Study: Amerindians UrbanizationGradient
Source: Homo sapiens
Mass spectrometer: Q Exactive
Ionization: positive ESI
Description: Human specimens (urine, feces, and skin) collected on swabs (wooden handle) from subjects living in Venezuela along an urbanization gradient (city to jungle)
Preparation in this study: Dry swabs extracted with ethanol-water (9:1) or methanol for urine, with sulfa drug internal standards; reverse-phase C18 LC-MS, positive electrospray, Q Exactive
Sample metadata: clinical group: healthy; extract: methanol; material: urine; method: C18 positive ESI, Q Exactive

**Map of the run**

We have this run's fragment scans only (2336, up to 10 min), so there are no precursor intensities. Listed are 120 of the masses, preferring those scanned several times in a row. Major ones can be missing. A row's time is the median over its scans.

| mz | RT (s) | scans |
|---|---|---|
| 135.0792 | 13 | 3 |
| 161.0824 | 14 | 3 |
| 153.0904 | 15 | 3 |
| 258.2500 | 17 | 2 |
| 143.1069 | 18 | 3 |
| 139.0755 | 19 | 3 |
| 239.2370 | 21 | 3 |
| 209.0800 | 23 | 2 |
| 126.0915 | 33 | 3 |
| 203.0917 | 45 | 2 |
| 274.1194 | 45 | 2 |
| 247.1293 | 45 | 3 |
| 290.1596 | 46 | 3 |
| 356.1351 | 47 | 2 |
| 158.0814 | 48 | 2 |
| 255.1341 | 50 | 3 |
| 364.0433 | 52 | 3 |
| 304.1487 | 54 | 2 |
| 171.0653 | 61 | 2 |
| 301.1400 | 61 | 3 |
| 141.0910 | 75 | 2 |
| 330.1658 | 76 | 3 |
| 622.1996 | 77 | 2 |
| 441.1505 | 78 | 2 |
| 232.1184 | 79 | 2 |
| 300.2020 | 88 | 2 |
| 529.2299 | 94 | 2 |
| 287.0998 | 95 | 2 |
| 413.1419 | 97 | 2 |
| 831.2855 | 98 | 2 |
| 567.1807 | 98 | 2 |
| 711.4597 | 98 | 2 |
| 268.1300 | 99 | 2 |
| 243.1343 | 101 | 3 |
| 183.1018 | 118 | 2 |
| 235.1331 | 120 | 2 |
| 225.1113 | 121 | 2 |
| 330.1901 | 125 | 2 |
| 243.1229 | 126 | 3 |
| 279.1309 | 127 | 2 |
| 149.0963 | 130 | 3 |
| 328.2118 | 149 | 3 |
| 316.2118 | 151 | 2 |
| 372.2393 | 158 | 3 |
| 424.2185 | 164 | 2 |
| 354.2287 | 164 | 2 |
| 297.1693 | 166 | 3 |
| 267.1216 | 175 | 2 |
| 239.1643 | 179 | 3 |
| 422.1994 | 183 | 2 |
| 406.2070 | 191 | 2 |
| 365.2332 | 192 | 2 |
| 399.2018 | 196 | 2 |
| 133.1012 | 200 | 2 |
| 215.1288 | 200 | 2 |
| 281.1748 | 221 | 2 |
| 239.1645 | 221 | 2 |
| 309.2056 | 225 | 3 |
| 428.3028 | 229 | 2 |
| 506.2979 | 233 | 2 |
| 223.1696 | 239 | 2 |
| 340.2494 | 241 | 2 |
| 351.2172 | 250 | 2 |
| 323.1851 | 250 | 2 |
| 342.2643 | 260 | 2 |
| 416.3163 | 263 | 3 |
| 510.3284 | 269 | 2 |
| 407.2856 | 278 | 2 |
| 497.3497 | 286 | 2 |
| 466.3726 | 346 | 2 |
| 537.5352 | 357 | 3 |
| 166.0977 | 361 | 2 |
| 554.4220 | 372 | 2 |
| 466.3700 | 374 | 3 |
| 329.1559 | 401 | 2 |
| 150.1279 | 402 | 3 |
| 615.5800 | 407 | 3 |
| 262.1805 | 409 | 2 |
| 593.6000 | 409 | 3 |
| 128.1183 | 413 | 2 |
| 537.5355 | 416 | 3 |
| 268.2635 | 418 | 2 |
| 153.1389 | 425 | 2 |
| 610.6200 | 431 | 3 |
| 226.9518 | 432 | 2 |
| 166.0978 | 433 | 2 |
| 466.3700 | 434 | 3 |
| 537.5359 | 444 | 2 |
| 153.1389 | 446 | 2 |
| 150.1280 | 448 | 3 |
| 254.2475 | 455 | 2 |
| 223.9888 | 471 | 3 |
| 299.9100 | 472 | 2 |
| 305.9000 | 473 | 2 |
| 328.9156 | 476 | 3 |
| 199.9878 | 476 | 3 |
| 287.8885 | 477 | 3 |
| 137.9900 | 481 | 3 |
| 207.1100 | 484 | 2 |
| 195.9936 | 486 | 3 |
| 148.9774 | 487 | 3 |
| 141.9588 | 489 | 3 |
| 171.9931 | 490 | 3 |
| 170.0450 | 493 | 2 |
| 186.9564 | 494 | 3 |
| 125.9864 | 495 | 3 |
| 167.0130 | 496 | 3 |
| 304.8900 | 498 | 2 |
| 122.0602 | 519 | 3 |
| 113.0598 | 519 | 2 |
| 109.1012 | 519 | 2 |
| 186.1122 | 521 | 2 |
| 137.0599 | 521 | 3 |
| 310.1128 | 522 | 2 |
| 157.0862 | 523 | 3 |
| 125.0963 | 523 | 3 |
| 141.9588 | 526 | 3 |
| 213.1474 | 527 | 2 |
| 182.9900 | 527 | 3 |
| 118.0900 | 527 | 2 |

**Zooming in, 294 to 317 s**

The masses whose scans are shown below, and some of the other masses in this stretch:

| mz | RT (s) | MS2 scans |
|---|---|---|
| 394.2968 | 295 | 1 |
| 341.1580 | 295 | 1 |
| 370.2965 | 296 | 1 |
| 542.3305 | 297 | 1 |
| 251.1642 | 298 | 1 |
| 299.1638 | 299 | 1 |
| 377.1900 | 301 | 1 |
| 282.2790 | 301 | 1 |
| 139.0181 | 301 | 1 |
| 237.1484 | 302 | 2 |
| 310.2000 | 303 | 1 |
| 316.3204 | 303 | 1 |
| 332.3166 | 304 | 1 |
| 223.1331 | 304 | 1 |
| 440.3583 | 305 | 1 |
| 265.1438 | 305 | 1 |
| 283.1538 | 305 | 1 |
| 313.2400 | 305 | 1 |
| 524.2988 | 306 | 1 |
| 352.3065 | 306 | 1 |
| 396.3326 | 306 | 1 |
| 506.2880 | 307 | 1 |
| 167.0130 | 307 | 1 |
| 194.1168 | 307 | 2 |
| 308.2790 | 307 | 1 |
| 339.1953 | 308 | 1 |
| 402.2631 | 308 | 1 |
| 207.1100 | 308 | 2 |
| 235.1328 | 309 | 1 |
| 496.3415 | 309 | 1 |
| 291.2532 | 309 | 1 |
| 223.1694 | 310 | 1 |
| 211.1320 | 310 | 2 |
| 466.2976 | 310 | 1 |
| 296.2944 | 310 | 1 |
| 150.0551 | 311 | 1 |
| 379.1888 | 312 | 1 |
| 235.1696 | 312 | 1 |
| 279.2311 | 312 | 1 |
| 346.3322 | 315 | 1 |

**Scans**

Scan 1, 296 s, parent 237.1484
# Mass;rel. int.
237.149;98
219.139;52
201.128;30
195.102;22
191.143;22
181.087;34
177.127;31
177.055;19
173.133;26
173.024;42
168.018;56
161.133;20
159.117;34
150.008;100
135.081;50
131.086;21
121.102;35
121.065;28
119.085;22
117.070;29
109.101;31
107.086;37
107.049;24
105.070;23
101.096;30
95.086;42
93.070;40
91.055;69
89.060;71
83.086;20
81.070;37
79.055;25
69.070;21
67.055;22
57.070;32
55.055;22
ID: The ion is C14H21O3+. (p = 1.00).
Annotated peaks: 55.055 C4H7+; 57.070 C4H9+; 67.055 C5H7+; 69.070 C5H9+; 79.055 C6H7+; 81.070 C6H9+; 83.086 C6H11+; 91.055 C7H7+; 93.070 C7H9+; 95.086 C7H11+; 101.096 C6H13O+; 105.070 C8H9+; 107.049 C7H7O+; 107.086 C8H11+; 109.101 C8H13+; 117.070 C9H9+; 119.085 C9H11+; 121.065 C8H9O+; 121.102 C9H13+; 131.086 C10H11+; 135.081 C9H11O+; 159.117 C12H15+ (loss of C2H6O3); 161.133 C12H17+ (loss of C2H4O3); 173.133 C13H17+ (loss of CH2O2 + H2O); 177.127 C12H17O+ (loss of C2H4O2); 181.087 C10H13O3+ (loss of C4H8); 191.143 C13H19O+ (loss of CH2O2); 195.102 C11H15O3+ (loss of C3H6); 201.128 C14H17O+ (loss of 2 H2O); 219.139 C14H19O2+ (loss of H2O); 237.149 C14H21O3+ (precursor)

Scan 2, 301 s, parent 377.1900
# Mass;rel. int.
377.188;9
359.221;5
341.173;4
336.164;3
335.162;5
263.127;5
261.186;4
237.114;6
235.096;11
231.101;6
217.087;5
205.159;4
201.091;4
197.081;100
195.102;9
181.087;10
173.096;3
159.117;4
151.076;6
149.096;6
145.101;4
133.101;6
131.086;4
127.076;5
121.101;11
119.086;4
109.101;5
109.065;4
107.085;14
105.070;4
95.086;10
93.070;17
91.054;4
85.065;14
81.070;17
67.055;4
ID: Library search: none. No formula scored well. Fragments with one fitting formula: 133.101 C10H13+, 121.101 C9H13+, 107.085 C8H11+, 95.086 C7H11+, 93.070 C7H9+, 81.070 C6H9+.

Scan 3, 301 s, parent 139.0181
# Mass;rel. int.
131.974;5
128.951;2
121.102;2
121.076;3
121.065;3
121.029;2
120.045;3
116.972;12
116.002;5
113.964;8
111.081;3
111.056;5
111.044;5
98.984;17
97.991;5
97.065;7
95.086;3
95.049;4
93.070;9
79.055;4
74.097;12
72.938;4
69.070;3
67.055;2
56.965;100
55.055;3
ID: Reads as calcium adduct ion (CaC4H7N2O+). This scan alone may not settle the call. (p = 0.77)

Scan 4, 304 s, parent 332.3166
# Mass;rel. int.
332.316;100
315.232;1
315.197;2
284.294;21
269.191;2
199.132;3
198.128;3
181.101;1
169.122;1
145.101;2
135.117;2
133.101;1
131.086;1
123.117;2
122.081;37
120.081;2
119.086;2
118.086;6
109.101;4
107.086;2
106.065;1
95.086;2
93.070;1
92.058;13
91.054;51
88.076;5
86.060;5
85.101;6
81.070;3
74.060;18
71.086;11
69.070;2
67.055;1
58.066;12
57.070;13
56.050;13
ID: Tentative composition C19H42NO3+. (p = 0.78).
Candidates for C19H42NO3 [M]+, with the chance of each: CCCCCCCCCCCCCCC[N+](O)(CCO)CCO (in silico) 12%; other 88%
Annotated peaks: 56.050 C3H6N+; 57.070 C4H9+; 58.066 C3H8N+; 69.070 C5H9+; 71.086 C5H11+; 74.060 C3H8NO+; 81.070 C6H9+; 85.101 C6H13+; 86.060 C4H8NO+; 88.076 C4H10NO+; 91.054 C7H7+; 95.086 C7H11+; 109.101 C8H13+; 118.086 C5H12NO2+; 122.081 C4H12NO3+; 284.294 C18H38NO+ (loss of CH4O2); 332.316 C19H42NO3+ (precursor)

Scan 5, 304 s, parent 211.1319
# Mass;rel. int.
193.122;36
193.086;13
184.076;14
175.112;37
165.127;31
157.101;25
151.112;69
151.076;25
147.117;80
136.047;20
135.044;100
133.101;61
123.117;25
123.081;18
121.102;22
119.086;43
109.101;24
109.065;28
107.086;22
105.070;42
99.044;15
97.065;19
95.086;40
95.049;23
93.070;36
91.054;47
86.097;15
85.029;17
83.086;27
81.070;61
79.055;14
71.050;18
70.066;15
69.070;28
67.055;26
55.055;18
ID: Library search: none. No formula scored well. Mass differences fit H2O to 193.122, 2 H2O to 175.112, CH2O2 to 165.127, CH2O2 + H2O to 147.117. Fragments with one fitting formula: 151.112 C10H15O+, 147.117 C11H15+, 133.101 C10H13+, 123.117 C9H15+, 121.102 C9H13+, 119.086 C9H11+, 109.101 C8H13+, 107.086 C8H11+, 105.070 C8H9+, 95.086 C7H11+, 93.070 C7H9+, 91.054 C7H7+, 86.097 C5H12N+, 85.029 C4H5O2+, 83.086 C6H11+, 81.070 C6H9+, 79.055 C6H7+, 71.050 C4H7O+, 69.070 C5H9+, 67.055 C5H7+, 55.055 C4H7+. Possible markers: 91.054 (benzyl or tropylium).

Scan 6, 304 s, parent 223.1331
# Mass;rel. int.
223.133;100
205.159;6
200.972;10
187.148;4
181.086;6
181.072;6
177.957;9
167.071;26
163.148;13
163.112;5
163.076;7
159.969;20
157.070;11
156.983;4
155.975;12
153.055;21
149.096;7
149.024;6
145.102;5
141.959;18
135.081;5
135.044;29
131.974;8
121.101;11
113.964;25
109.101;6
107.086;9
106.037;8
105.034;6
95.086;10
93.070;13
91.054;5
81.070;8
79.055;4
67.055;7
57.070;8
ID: Tentative composition C13H19O3+. (p = 0.52).
Annotated peaks: 57.070 C4H9+; 67.055 C5H7+; 79.055 C6H7+; 81.070 C6H9+; 91.054 C7H7+; 93.070 C7H9+; 95.086 C7H11+; 105.034 C7H5O+; 107.086 C8H11+; 109.101 C8H13+; 121.101 C9H13+; 135.044 C8H7O2+ (loss of C5H12O); 135.081 C9H11O+ (loss of C4H8O2); 145.102 C11H13+ (loss of C2H6O3); 149.096 C10H13O+ (loss of C3H6O2); 153.055 C8H9O3+ (loss of C5H10); 163.076 C10H11O2+ (loss of C3H8O); 163.112 C11H15O+ (loss of C2H4O2); 167.071 C9H11O3+ (loss of C4H8); 181.086 C10H13O3+ (loss of C3H6); 223.133 C13H19O3+ (precursor)

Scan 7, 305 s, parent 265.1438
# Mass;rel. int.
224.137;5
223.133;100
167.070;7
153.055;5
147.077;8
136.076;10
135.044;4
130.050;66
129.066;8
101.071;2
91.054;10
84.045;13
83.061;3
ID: Tentative composition C15H21O4+. The call may need more than this one scan. (p = 0.60).
Annotated peaks: 91.054 C7H7+; 135.044 C8H7O2+; 153.055 C8H9O3+; 167.070 C9H11O3+ (loss of C6H10O); 223.133 C13H19O3+ (loss of C2H2O)

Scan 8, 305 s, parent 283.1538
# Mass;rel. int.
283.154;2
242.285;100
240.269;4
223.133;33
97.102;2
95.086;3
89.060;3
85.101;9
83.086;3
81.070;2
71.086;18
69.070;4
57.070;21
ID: Tentative composition C15H23O5+. The call may need more than this one scan. Much of the strong signal is not assigned to this ion.

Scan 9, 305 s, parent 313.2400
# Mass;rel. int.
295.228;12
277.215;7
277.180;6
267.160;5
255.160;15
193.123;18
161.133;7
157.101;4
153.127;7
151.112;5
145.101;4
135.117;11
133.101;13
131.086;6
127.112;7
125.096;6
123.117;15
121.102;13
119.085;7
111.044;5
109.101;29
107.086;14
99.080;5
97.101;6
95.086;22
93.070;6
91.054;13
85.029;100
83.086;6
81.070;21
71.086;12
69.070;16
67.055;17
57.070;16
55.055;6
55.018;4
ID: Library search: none. No formula scored well. Fragments with one fitting formula: 135.117 C10H15+, 123.117 C9H15+, 121.102 C9H13+, 109.101 C8H13+, 107.086 C8H11+, 97.101 C7H13+, 95.086 C7H11+, 93.070 C7H9+, 91.054 C7H7+, 85.029 C4H5O2+, 83.086 C6H11+, 81.070 C6H9+, 71.086 C5H11+, 69.070 C5H9+, 67.055 C5H7+, 57.070 C4H9+, 55.055 C4H7+.

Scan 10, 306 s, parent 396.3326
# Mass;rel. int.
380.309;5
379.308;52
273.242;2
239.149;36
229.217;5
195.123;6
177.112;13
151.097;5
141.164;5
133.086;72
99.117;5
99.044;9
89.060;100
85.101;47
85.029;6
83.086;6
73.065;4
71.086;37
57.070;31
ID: Tentatively 2-[2-[2-[2-(2-decoxyethoxy)ethoxy]ethoxy]ethoxy]ethanol, CCCCCCCCCCOCCOCCOCCOCCOCCO or a related isomer (C20H42O6, [M+NH4]+). (p = 0.52). Likely class: Organooxygen compounds.
Annotated peaks: 57.070 C4H9+; 71.086 C5H11+; 73.065 C4H9O+; 83.086 C6H11+; 85.029 C4H5O2+; 85.101 C6H13+; 89.060 C4H9O2+; 99.044 C5H7O2+; 99.117 C7H15+; 133.086 C6H13O3+; 141.164 C10H21+; 151.097 C6H15O4+; 177.112 C8H17O4+; 195.123 C8H19O5+; 239.149 C10H23O6+; 379.308 C20H43O6+ (loss of NH3)

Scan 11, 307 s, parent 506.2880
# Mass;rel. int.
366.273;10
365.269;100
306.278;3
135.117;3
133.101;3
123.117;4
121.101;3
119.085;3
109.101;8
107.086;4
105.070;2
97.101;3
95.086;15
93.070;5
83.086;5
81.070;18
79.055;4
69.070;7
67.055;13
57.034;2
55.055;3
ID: Tentative composition C24H45NO8P+. (p = 0.90). Likely class: Glycerophospholipids.
Annotated peaks: 67.055 C5H7+; 69.070 C5H9+; 81.070 C6H9+; 83.086 C6H11+; 93.070 C7H9+; 95.086 C7H11+; 107.086 C8H11+; 109.101 C8H13+; 123.117 C9H15+; 365.269 C22H37O4+

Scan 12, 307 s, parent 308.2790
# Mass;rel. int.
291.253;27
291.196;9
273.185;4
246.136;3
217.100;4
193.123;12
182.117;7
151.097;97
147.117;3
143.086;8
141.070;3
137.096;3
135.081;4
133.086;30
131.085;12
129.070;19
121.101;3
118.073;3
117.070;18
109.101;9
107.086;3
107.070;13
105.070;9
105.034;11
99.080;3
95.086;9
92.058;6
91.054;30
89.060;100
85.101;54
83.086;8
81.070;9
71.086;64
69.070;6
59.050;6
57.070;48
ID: Tentatively 2-[2-(2-decoxyethoxy)ethoxy]ethanol, CCCCCCCCCCOCCOCCOCCO or a related isomer (C16H34O4, [M+NH4]+). (p = 0.51). Likely class: Organooxygen compounds.
Candidates for C16H34O4 [M+NH4]+, with the chance of each: 2-[2-(2-decoxyethoxy)ethoxy]ethanol, CCCCCCCCCCOCCOCCOCCO 32%; 2-[2-[2-(7-methylnonoxy)ethoxy]ethoxy]ethanol, CCC(C)CCCCCCOCCOCCOCCO 6%; 2-[2-[2-(8-methylnonoxy)ethoxy]ethoxy]ethanol, CC(C)CCCCCCCOCCOCCOCCO 5%; 2-[2-[2-(3-methylnonoxy)ethoxy]ethoxy]ethanol, CCCCCCC(C)CCOCCOCCOCCO 4%; 2-[2-[2-(2-methylnonoxy)ethoxy]ethoxy]ethanol, CCCCCCCC(C)COCCOCCOCCO 3%; other 50%
Annotated peaks: 57.070 C4H9+; 59.050 C3H7O+; 69.070 C5H9+; 71.086 C5H11+; 81.070 C6H9+; 83.086 C6H11+; 85.101 C6H13+; 91.054 C7H7+; 95.086 C7H11+; 105.070 C8H9+; 107.070 C4H11O3+; 109.101 C8H13+; 151.097 C6H15O4+; 291.253 C16H35O4+ (loss of NH3)

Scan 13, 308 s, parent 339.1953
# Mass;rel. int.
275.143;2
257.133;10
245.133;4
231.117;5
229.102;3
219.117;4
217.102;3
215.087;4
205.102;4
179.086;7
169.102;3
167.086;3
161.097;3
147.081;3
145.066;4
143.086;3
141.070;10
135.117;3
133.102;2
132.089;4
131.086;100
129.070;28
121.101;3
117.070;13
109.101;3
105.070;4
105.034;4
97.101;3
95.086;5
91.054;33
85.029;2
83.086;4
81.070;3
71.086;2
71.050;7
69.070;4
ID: C22H27O3+; most likely C22H26O3 as [M+H]+. No structure assigned. (p = 0.75).
Annotated peaks: 71.050 C4H7O+; 91.054 C7H7+; 95.086 C7H11+; 105.070 C8H9+; 117.070 C9H9+; 129.070 C10H9+; 131.086 C10H11+; 141.070 C11H9+; 145.066 C10H9O+; 179.086 C14H11+; 205.102 C16H13+; 219.117 C17H15+; 257.133 C20H17+

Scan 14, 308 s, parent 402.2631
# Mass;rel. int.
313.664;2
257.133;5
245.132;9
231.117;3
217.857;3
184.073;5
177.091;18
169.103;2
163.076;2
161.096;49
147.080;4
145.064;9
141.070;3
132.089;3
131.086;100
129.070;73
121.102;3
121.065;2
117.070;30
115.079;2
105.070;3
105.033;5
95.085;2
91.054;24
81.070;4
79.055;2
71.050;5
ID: The ion is C24H36NO4+. This scan alone may not settle the call. (p = 0.90).
Annotated peaks: 71.050 C4H7O+; 81.070 C6H9+; 91.054 C7H7+; 105.033 C7H5O+; 117.070 C9H9+; 129.070 C10H9+; 131.086 C10H11+; 145.064 C10H9O+; 147.080 C10H11O+; 161.096 C11H13O+; 177.091 C11H13O2+

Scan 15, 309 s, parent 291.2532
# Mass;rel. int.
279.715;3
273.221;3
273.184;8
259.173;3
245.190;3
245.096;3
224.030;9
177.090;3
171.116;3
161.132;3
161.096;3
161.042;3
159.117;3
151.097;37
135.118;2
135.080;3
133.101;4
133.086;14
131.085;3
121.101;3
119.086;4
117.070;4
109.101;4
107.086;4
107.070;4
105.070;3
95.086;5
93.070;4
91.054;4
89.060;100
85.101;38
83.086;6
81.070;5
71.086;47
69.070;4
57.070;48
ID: Elutes with scan 12, and together they fit one molecule, C16H34O4, as [M+NH4]+ there and [M+H]+ here. Likely 2-[2-(2-decoxyethoxy)ethoxy]ethanol, CCCCCCCCCCOCCOCCOCCO or a close isomer (C16H34O4, [M+H]+). (p = 0.70). Likely class: Organooxygen compounds.
Annotated peaks: 57.070 C4H9+; 71.086 C5H11+; 81.070 C6H9+; 83.086 C6H11+; 85.101 C6H13+; 93.070 C7H9+; 95.086 C7H11+; 107.070 C4H11O3+; 119.086 C9H11+; 151.097 C6H15O4+

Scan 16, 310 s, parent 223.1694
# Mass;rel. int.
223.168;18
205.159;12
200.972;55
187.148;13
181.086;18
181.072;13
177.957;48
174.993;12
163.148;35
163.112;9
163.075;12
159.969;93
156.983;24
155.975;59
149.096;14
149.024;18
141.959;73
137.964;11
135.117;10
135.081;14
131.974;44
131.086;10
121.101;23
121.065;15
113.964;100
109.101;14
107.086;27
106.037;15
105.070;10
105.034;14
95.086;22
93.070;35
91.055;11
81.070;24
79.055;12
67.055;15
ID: Tentative composition C14H23O2+. Much of the strong signal is not assigned to this ion.

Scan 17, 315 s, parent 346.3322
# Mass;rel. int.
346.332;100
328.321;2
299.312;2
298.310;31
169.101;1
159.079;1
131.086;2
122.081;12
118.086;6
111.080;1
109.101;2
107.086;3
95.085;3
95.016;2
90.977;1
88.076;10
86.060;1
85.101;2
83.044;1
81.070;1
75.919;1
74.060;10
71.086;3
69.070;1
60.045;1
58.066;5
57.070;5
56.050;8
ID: The ion is C20H44NO3+. (p = 0.98). Likely class: Organonitrogen compounds.
Annotated peaks: 56.050 C3H6N+; 57.070 C4H9+; 58.066 C3H8N+; 60.045 C2H6NO+; 69.070 C5H9+; 71.086 C5H11+; 74.060 C3H8NO+; 81.070 C6H9+; 85.101 C6H13+; 86.060 C4H8NO+; 88.076 C4H10NO+; 95.085 C7H11+; 107.086 C8H11+; 109.101 C8H13+; 111.080 C7H11O+; 118.086 C5H12NO2+; 122.081 C4H12NO3+; 298.310 C19H40NO+ (loss of CH4O2); 328.321 C20H42NO2+ (loss of H2O); 346.332 C20H44NO3+ (precursor)

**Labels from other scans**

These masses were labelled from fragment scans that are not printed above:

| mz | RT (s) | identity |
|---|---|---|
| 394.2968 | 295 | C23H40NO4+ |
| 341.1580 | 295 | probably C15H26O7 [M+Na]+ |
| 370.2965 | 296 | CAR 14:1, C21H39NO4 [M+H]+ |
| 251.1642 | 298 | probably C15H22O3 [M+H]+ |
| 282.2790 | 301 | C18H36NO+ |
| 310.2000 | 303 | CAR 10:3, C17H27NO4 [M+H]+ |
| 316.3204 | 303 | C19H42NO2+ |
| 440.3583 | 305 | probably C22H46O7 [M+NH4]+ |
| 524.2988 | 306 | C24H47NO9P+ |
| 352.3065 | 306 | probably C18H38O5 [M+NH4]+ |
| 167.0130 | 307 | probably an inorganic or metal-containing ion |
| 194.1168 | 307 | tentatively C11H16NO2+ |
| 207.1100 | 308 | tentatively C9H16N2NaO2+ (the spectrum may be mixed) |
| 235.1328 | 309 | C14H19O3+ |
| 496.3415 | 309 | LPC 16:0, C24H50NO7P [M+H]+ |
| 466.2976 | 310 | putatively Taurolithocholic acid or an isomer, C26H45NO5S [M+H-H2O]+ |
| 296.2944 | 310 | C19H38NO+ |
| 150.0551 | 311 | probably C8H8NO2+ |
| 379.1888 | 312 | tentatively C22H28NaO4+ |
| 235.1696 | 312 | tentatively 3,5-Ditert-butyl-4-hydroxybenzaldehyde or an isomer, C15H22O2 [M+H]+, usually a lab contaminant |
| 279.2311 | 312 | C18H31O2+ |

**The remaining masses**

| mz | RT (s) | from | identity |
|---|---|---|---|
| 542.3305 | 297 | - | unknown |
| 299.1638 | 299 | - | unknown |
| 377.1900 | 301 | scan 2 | unknown |
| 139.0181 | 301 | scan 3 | probably a calcium adduct ion |
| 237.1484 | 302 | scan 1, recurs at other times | C14H21O3+ (perhaps background, or a peak's tail) |
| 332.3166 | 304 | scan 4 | tentatively C19H42NO3+ |
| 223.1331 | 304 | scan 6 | tentatively C13H19O3+ |
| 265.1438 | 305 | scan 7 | tentatively C15H21O4+ |
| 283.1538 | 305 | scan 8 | tentatively C15H23O5+ (the spectrum may be mixed) |
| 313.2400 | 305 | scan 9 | unknown |
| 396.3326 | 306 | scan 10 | tentatively 2-[2-[2-[2-(2-decoxyethoxy)ethoxy]ethoxy]ethoxy]ethanol or an isomer, C20H42O6 [M+NH4]+, usually a lab contaminant |
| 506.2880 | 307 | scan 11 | tentatively C24H45NO8P+ |
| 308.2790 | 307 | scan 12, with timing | probably [M+NH4]+ of the molecule that gives 291.2532 (likely 2-[2-(2-decoxyethoxy)ethoxy]ethanol or an isomer), usually a lab contaminant |
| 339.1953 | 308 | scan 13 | probably C22H26O3 [M+H]+ |
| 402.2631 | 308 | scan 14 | probably C24H36NO4+ |
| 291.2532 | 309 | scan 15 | likely 2-[2-(2-decoxyethoxy)ethoxy]ethanol or an isomer, C16H34O4 [M+H]+, usually a lab contaminant |
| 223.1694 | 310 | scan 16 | tentatively C14H23O2+ (the spectrum may be mixed) |
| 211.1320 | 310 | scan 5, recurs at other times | unknown (perhaps background, or a peak's tail) |
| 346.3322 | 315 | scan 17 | C20H44NO3+ |

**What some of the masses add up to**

- At 309 s, 2 masses probably come from one molecule, likely 2-[2-(2-decoxyethoxy)ethoxy]ethanol or an isomer (C16H34O4), usually a lab contaminant: 291.2532 [M+H]+ and 308.2790 [M+NH4]+.